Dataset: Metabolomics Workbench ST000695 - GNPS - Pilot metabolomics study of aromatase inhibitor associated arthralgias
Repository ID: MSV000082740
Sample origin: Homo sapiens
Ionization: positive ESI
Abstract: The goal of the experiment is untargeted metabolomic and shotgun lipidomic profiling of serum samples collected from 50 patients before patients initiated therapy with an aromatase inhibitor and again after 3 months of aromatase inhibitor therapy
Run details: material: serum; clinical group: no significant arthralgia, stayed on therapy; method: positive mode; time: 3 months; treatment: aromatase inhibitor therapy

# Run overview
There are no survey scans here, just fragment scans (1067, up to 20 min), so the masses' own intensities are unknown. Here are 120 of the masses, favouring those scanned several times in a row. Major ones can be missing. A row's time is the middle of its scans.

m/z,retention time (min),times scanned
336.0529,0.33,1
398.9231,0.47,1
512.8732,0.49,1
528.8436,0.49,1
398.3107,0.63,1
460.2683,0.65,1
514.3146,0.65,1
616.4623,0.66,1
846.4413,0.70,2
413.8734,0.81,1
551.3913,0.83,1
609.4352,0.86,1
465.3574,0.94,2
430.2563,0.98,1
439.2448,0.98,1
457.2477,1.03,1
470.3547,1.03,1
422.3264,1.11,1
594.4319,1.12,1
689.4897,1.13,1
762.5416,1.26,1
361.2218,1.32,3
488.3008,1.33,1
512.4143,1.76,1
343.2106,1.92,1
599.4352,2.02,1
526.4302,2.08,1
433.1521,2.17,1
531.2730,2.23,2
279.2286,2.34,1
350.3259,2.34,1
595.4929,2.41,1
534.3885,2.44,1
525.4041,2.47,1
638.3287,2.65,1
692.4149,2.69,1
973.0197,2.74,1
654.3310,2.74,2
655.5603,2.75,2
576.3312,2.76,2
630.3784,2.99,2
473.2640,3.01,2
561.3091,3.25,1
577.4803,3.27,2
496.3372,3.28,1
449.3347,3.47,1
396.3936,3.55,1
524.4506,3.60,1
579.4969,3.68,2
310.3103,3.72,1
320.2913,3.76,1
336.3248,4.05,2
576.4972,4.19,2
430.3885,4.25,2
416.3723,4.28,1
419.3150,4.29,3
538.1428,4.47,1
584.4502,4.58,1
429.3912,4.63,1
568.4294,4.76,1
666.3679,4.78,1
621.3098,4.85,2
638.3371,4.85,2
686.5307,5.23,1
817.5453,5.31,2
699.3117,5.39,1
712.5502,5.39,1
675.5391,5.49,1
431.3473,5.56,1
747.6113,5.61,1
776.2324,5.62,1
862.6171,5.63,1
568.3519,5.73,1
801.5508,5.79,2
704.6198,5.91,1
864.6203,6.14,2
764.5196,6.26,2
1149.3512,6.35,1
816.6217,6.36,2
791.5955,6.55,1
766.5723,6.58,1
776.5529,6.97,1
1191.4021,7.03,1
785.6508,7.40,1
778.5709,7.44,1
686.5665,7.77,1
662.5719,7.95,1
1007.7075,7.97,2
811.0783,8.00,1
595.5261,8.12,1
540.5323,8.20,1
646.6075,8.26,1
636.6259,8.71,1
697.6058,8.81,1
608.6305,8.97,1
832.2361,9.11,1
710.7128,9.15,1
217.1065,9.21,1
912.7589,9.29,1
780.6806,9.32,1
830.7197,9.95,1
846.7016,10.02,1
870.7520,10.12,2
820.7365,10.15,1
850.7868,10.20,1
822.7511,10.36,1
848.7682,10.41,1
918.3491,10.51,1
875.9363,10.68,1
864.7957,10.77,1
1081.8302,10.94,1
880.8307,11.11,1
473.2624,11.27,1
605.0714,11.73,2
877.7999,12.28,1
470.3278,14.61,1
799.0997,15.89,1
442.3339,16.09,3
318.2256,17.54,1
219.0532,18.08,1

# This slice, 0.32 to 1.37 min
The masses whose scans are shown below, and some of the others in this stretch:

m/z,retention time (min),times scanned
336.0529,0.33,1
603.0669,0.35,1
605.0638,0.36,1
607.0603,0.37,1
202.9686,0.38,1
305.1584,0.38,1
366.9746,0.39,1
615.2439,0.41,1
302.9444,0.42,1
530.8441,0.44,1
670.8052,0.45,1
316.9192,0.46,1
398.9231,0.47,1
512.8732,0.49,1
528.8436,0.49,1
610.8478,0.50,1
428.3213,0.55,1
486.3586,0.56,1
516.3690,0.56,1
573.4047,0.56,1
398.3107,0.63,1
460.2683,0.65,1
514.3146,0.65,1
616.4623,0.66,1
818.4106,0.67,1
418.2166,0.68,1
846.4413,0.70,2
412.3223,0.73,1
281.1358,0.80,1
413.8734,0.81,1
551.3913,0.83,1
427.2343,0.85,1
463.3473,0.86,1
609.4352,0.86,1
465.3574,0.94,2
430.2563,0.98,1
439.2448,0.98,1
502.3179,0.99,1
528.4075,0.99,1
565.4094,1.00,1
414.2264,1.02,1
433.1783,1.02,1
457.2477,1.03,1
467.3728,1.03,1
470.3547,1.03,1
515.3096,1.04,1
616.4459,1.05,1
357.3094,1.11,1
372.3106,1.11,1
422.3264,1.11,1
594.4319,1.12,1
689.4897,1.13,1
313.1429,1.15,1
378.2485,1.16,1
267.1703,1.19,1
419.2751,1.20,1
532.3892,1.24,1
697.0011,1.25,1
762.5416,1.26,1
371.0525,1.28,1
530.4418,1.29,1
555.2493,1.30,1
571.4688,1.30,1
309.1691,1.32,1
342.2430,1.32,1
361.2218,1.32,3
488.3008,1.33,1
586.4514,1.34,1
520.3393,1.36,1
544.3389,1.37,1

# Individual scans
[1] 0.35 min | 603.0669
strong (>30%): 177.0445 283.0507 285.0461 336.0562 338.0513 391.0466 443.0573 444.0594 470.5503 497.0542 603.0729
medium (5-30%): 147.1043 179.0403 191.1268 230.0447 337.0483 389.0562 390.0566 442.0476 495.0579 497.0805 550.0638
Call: Likely inorganic or metal-containing ion. A better scan would help confirm this.

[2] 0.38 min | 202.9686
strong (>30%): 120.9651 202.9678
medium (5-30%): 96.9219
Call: Probably not a sample metabolite as such: salt cluster ion, C2H6O6PNa2+.

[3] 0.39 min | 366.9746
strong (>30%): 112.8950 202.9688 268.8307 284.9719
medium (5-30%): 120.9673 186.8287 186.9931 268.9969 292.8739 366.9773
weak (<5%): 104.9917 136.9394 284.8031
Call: Likely inorganic or metal-containing ion.

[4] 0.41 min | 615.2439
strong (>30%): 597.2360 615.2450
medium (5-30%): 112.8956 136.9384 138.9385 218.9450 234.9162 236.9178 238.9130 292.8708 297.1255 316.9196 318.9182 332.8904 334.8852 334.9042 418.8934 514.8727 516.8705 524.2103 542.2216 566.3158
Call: Ion formula C33H35N4O8+; adduct and structure open. A better scan would help confirm this.

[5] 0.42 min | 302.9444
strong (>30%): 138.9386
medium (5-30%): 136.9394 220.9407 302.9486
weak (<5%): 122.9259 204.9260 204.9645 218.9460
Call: Likely inorganic or metal-containing ion.

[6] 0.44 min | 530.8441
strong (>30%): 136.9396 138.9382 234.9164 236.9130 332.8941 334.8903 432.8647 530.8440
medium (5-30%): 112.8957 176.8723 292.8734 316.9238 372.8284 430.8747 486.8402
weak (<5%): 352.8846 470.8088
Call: Likely inorganic or metal-containing ion.

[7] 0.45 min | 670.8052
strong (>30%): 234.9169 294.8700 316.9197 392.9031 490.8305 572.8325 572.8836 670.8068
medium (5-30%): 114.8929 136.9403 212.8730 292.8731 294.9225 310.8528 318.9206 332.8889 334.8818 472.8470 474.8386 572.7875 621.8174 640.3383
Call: Likely inorganic or metal-containing ion.

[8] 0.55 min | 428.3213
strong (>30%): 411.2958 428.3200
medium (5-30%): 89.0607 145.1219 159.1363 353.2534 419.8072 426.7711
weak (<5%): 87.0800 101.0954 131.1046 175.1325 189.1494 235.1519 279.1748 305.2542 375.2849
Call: Tentative composition C20H46NO8+.
Chance of each structure for C20H42O8 [M+NH4]+: CCCCOCCOCCOCCOCCOCCOCCOCCOCC (0.52); not listed (0.48)
Peak assignments: 101.0954 C6H13O+; 145.1219 C8H17O2+; 175.1325 C9H19O3+; 189.1494 C10H21O3+; 353.2534 C17H37O7+ loss of C3H9NO; 411.2958 C20H43O8+ loss of NH3; 428.3200 C20H46NO8+ (precursor)

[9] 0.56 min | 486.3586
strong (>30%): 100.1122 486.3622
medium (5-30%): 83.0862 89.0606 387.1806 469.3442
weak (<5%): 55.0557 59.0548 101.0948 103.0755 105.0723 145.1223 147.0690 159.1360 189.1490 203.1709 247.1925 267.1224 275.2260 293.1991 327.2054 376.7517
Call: Low-mass fragments fit 100.1122 C6H14N+, 89.0606 C4H9O2+, 83.0862 C6H11+.

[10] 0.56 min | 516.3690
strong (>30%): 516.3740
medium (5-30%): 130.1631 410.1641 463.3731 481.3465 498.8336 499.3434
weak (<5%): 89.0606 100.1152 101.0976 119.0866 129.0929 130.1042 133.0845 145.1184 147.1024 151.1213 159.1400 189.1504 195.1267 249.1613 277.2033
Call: Losses from the precursor: NH3 to 499.3434. Low-mass fragments fit 147.1024 C7H15O3+, 89.0606 C4H9O2+.

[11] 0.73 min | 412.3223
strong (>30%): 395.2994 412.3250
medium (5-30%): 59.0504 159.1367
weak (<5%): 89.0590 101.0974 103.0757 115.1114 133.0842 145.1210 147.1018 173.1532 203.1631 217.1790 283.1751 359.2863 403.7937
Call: Tentative formulas, best first: C24H46NO2S+, score 0.16. Low-mass fragments fit 103.0757 C5H11O2+.

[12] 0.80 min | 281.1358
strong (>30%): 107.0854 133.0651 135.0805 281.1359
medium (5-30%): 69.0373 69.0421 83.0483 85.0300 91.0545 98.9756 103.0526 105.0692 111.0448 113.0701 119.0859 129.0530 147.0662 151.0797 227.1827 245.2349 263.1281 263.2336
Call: Tentative formulas, best first: C15H21O5+, score 0.64. The first would be C15H20O5 as [M+H]+. If C15H21O5+: assigned ions: 263.1281 C15H19O4+, 147.0662 C6H11O4+, 135.0805 C9H11O+, 133.0651 C9H9O+, 119.0859 C9H11+, 111.0448 C6H7O2+, 107.0854 C8H11+, 105.0692 C8H9+, 91.0545 C7H7+, 83.0483 C5H7O+.

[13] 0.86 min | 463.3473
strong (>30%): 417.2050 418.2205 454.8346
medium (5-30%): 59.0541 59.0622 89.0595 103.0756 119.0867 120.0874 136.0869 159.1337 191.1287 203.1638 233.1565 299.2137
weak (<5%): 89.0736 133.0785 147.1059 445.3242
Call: Low-mass fragments fit 103.0756 C5H11O2+, 89.0595 C4H9O2+.

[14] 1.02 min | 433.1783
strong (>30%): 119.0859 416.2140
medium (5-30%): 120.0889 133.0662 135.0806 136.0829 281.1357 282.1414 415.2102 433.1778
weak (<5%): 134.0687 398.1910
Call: Low-mass fragments fit 135.0806 C9H11O+, 119.0859 C9H11+.

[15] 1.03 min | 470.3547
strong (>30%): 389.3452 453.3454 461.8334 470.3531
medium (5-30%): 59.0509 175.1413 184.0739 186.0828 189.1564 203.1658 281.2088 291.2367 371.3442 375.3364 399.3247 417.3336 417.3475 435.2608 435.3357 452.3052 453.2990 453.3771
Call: Not annotated.

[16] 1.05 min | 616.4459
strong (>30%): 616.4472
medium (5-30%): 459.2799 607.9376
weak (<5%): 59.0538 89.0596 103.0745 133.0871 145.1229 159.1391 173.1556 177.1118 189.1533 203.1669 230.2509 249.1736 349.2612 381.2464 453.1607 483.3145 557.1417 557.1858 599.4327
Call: Low-mass fragments fit 145.1229 C8H17O2+, 89.0596 C4H9O2+.

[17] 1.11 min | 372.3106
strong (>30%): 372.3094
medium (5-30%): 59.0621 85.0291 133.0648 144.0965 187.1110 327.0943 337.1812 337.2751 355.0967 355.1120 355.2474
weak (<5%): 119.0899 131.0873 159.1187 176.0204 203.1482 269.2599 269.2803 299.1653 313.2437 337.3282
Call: Ion formula C21H42NO4+; adduct and structure open. A better scan would help confirm this.

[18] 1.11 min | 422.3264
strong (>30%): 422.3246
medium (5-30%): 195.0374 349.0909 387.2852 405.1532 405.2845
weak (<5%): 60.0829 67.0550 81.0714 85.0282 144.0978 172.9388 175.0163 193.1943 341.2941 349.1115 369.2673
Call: Low-mass fragments fit 85.0282 C4H5O2+, 67.0550 C5H7+.

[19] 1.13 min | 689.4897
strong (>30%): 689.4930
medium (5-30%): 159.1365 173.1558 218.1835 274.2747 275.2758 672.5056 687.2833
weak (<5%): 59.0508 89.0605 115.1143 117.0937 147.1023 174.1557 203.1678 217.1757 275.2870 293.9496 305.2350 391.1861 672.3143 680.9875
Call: Low-mass fragments fit 147.1023 C7H15O3+, 89.0605 C4H9O2+.

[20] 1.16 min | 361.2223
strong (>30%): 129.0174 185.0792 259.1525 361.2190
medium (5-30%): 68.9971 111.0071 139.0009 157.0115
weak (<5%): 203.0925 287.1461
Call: Tentative composition C18H33O7+. Another ion of the same compound would help confirm this.
Peak assignments: 68.9971 C3HO2+; 111.0071 C5H3O3+; 129.0174 C5H5O4+; 259.1525 C13H23O5+; 361.2190 C18H33O7+ (precursor)

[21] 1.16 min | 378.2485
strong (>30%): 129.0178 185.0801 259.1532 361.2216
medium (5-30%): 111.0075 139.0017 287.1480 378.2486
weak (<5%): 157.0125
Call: Likely Tributyl citrate, CCCCOC(=O)CC(O)(CC(=O)OCCCC)C(=O)OCCCC (C18H32O7, [M+NH4]+). Likely class: Carboxylic acids and derivatives.
Chance of each structure for C18H32O7 [M+NH4]+: Tributyl citrate, CCCCOC(=O)CC(O)(CC(=O)OCCCC)C(=O)OCCCC (0.72); dibutyl 2-(1-butylperoxyethenyl)-2-hydroxybutanedioate, C=C(OOCCCC)C(O)(CC(=O)OCCCC)C(=O)OCCCC (0.08); tris(2-methylpropyl) 2-hydroxypropane-1,2,3-tricarboxylate, CC(C)COC(=O)CC(O)(CC(=O)OCC(C)C)C(=O)OCC(C)C (0.07); CCCCOC(=O)CC(O)(CC(=O)OCC(C)C)C(=O)OCCCC (0.04); tributyl 1-hydroxypropane-1,2,3-tricarboxylate, CCCCOC(=O)CC(C(=O)OCCCC)C(O)C(=O)OCCCC (0.03); not listed (0.06)
Peak assignments: 111.0075 C5H3O3+; 129.0178 C5H5O4+; 157.0125 C6H5O5+; 185.0801 C9H13O4+; 259.1532 C13H23O5+; 361.2216 C18H33O7+ loss of NH3; 378.2486 C18H36NO7+ (precursor)

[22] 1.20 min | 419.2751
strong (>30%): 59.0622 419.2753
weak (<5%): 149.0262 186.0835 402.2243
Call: Tentative composition C20H39N2O7+. Another ion of the same compound would help confirm this.

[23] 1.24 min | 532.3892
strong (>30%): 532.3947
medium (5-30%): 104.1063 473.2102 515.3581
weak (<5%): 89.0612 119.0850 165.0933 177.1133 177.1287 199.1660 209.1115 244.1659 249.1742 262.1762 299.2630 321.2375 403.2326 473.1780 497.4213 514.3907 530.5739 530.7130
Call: Low-mass fragments fit 119.0850 C9H11+, 104.1063 C5H14NO+.

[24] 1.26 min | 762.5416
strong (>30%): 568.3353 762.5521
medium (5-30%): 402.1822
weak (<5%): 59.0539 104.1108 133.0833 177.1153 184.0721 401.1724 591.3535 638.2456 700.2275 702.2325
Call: Tentative composition C44H77NO7P+.

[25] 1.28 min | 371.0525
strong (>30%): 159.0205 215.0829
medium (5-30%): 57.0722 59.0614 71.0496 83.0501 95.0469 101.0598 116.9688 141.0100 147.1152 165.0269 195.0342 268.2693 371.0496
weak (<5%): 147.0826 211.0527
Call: Low-mass fragments fit 83.0501 C5H7O+, 71.0496 C4H7O+, 59.0614 C2H7N2+.

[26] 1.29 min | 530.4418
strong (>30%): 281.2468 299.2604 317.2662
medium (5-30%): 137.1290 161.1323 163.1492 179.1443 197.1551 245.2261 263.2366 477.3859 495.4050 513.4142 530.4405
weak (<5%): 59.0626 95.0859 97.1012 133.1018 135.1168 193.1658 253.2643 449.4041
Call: Likely formula C30H56O6 ([M+NH4]+, ion C30H60NO6+).
Peak assignments: 97.1012 C7H13+; 133.1018 C10H13+; 135.1168 C10H15+; 161.1323 C12H17+; 245.2261 C18H29+; 263.2366 C18H31O+; 281.2468 C18H33O2+; 495.4050 C30H55O5+ loss of H2O + NH3; 513.4142 C30H57O6+ loss of NH3; 530.4405 C30H60NO6+ (precursor)

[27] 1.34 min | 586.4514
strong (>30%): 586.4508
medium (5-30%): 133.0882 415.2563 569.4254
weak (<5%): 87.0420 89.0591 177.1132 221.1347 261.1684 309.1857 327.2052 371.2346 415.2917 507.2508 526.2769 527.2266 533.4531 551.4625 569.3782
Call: Ion formula C29H64NO10+; adduct and structure open. Likely class: Organooxygen compounds. A better scan would help confirm this.
Peak assignments: 89.0591 C4H9O2+; 415.2563 C18H39O10+; 569.4254 C29H61O10+ loss of NH3; 586.4508 C29H64NO10+ (precursor)

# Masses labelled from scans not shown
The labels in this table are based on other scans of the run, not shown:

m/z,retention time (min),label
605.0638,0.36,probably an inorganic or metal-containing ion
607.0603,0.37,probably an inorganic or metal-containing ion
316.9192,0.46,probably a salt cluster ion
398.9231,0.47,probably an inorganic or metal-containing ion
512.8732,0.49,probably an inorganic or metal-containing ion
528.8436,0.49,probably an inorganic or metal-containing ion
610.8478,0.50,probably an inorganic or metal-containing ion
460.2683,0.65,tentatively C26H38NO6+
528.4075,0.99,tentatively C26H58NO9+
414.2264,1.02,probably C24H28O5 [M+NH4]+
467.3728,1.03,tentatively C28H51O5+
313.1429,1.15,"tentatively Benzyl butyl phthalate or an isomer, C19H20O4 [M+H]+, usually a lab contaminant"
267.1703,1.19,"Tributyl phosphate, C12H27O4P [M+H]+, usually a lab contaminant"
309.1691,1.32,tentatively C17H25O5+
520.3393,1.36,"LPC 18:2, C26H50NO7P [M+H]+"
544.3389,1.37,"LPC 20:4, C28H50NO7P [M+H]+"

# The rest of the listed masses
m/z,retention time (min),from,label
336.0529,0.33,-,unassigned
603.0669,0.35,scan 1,probably an inorganic or metal-containing ion
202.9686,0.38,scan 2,probably a salt cluster ion
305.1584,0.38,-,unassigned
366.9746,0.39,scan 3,probably an inorganic or metal-containing ion
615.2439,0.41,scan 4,probably C33H35N4O8+
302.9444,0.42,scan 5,probably an inorganic or metal-containing ion
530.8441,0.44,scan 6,probably an inorganic or metal-containing ion
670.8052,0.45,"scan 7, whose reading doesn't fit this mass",unassigned
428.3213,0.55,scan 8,tentatively C20H46NO8+
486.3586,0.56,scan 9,unassigned
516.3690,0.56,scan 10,unassigned
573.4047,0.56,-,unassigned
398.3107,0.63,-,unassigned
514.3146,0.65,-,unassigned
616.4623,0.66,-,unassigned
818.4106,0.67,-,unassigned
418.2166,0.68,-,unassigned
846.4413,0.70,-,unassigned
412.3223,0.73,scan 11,unassigned
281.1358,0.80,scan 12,unassigned
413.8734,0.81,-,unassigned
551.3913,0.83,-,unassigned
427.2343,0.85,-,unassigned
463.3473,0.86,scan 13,unassigned
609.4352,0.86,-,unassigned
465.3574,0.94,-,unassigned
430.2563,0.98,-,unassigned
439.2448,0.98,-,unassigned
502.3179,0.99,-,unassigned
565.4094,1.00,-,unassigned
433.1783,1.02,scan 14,unassigned
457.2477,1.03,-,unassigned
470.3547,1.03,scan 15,unassigned
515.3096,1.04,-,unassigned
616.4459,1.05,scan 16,unassigned
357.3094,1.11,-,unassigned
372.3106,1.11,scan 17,probably C21H42NO4+
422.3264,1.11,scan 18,unassigned
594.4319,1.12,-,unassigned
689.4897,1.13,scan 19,unassigned
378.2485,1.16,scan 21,"likely Tributyl citrate, C18H32O7 [M+NH4]+, usually a lab contaminant"
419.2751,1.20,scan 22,tentatively C20H39N2O7+
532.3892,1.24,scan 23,unassigned
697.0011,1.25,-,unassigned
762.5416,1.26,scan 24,tentatively C44H77NO7P+
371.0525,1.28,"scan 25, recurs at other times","unassigned (perhaps background, or a peak's tail)"
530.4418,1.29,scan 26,probably C30H56O6 [M+NH4]+
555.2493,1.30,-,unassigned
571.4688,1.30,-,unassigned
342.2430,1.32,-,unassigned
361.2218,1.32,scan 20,tentatively C18H33O7+
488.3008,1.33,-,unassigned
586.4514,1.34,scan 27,probably C29H64NO10+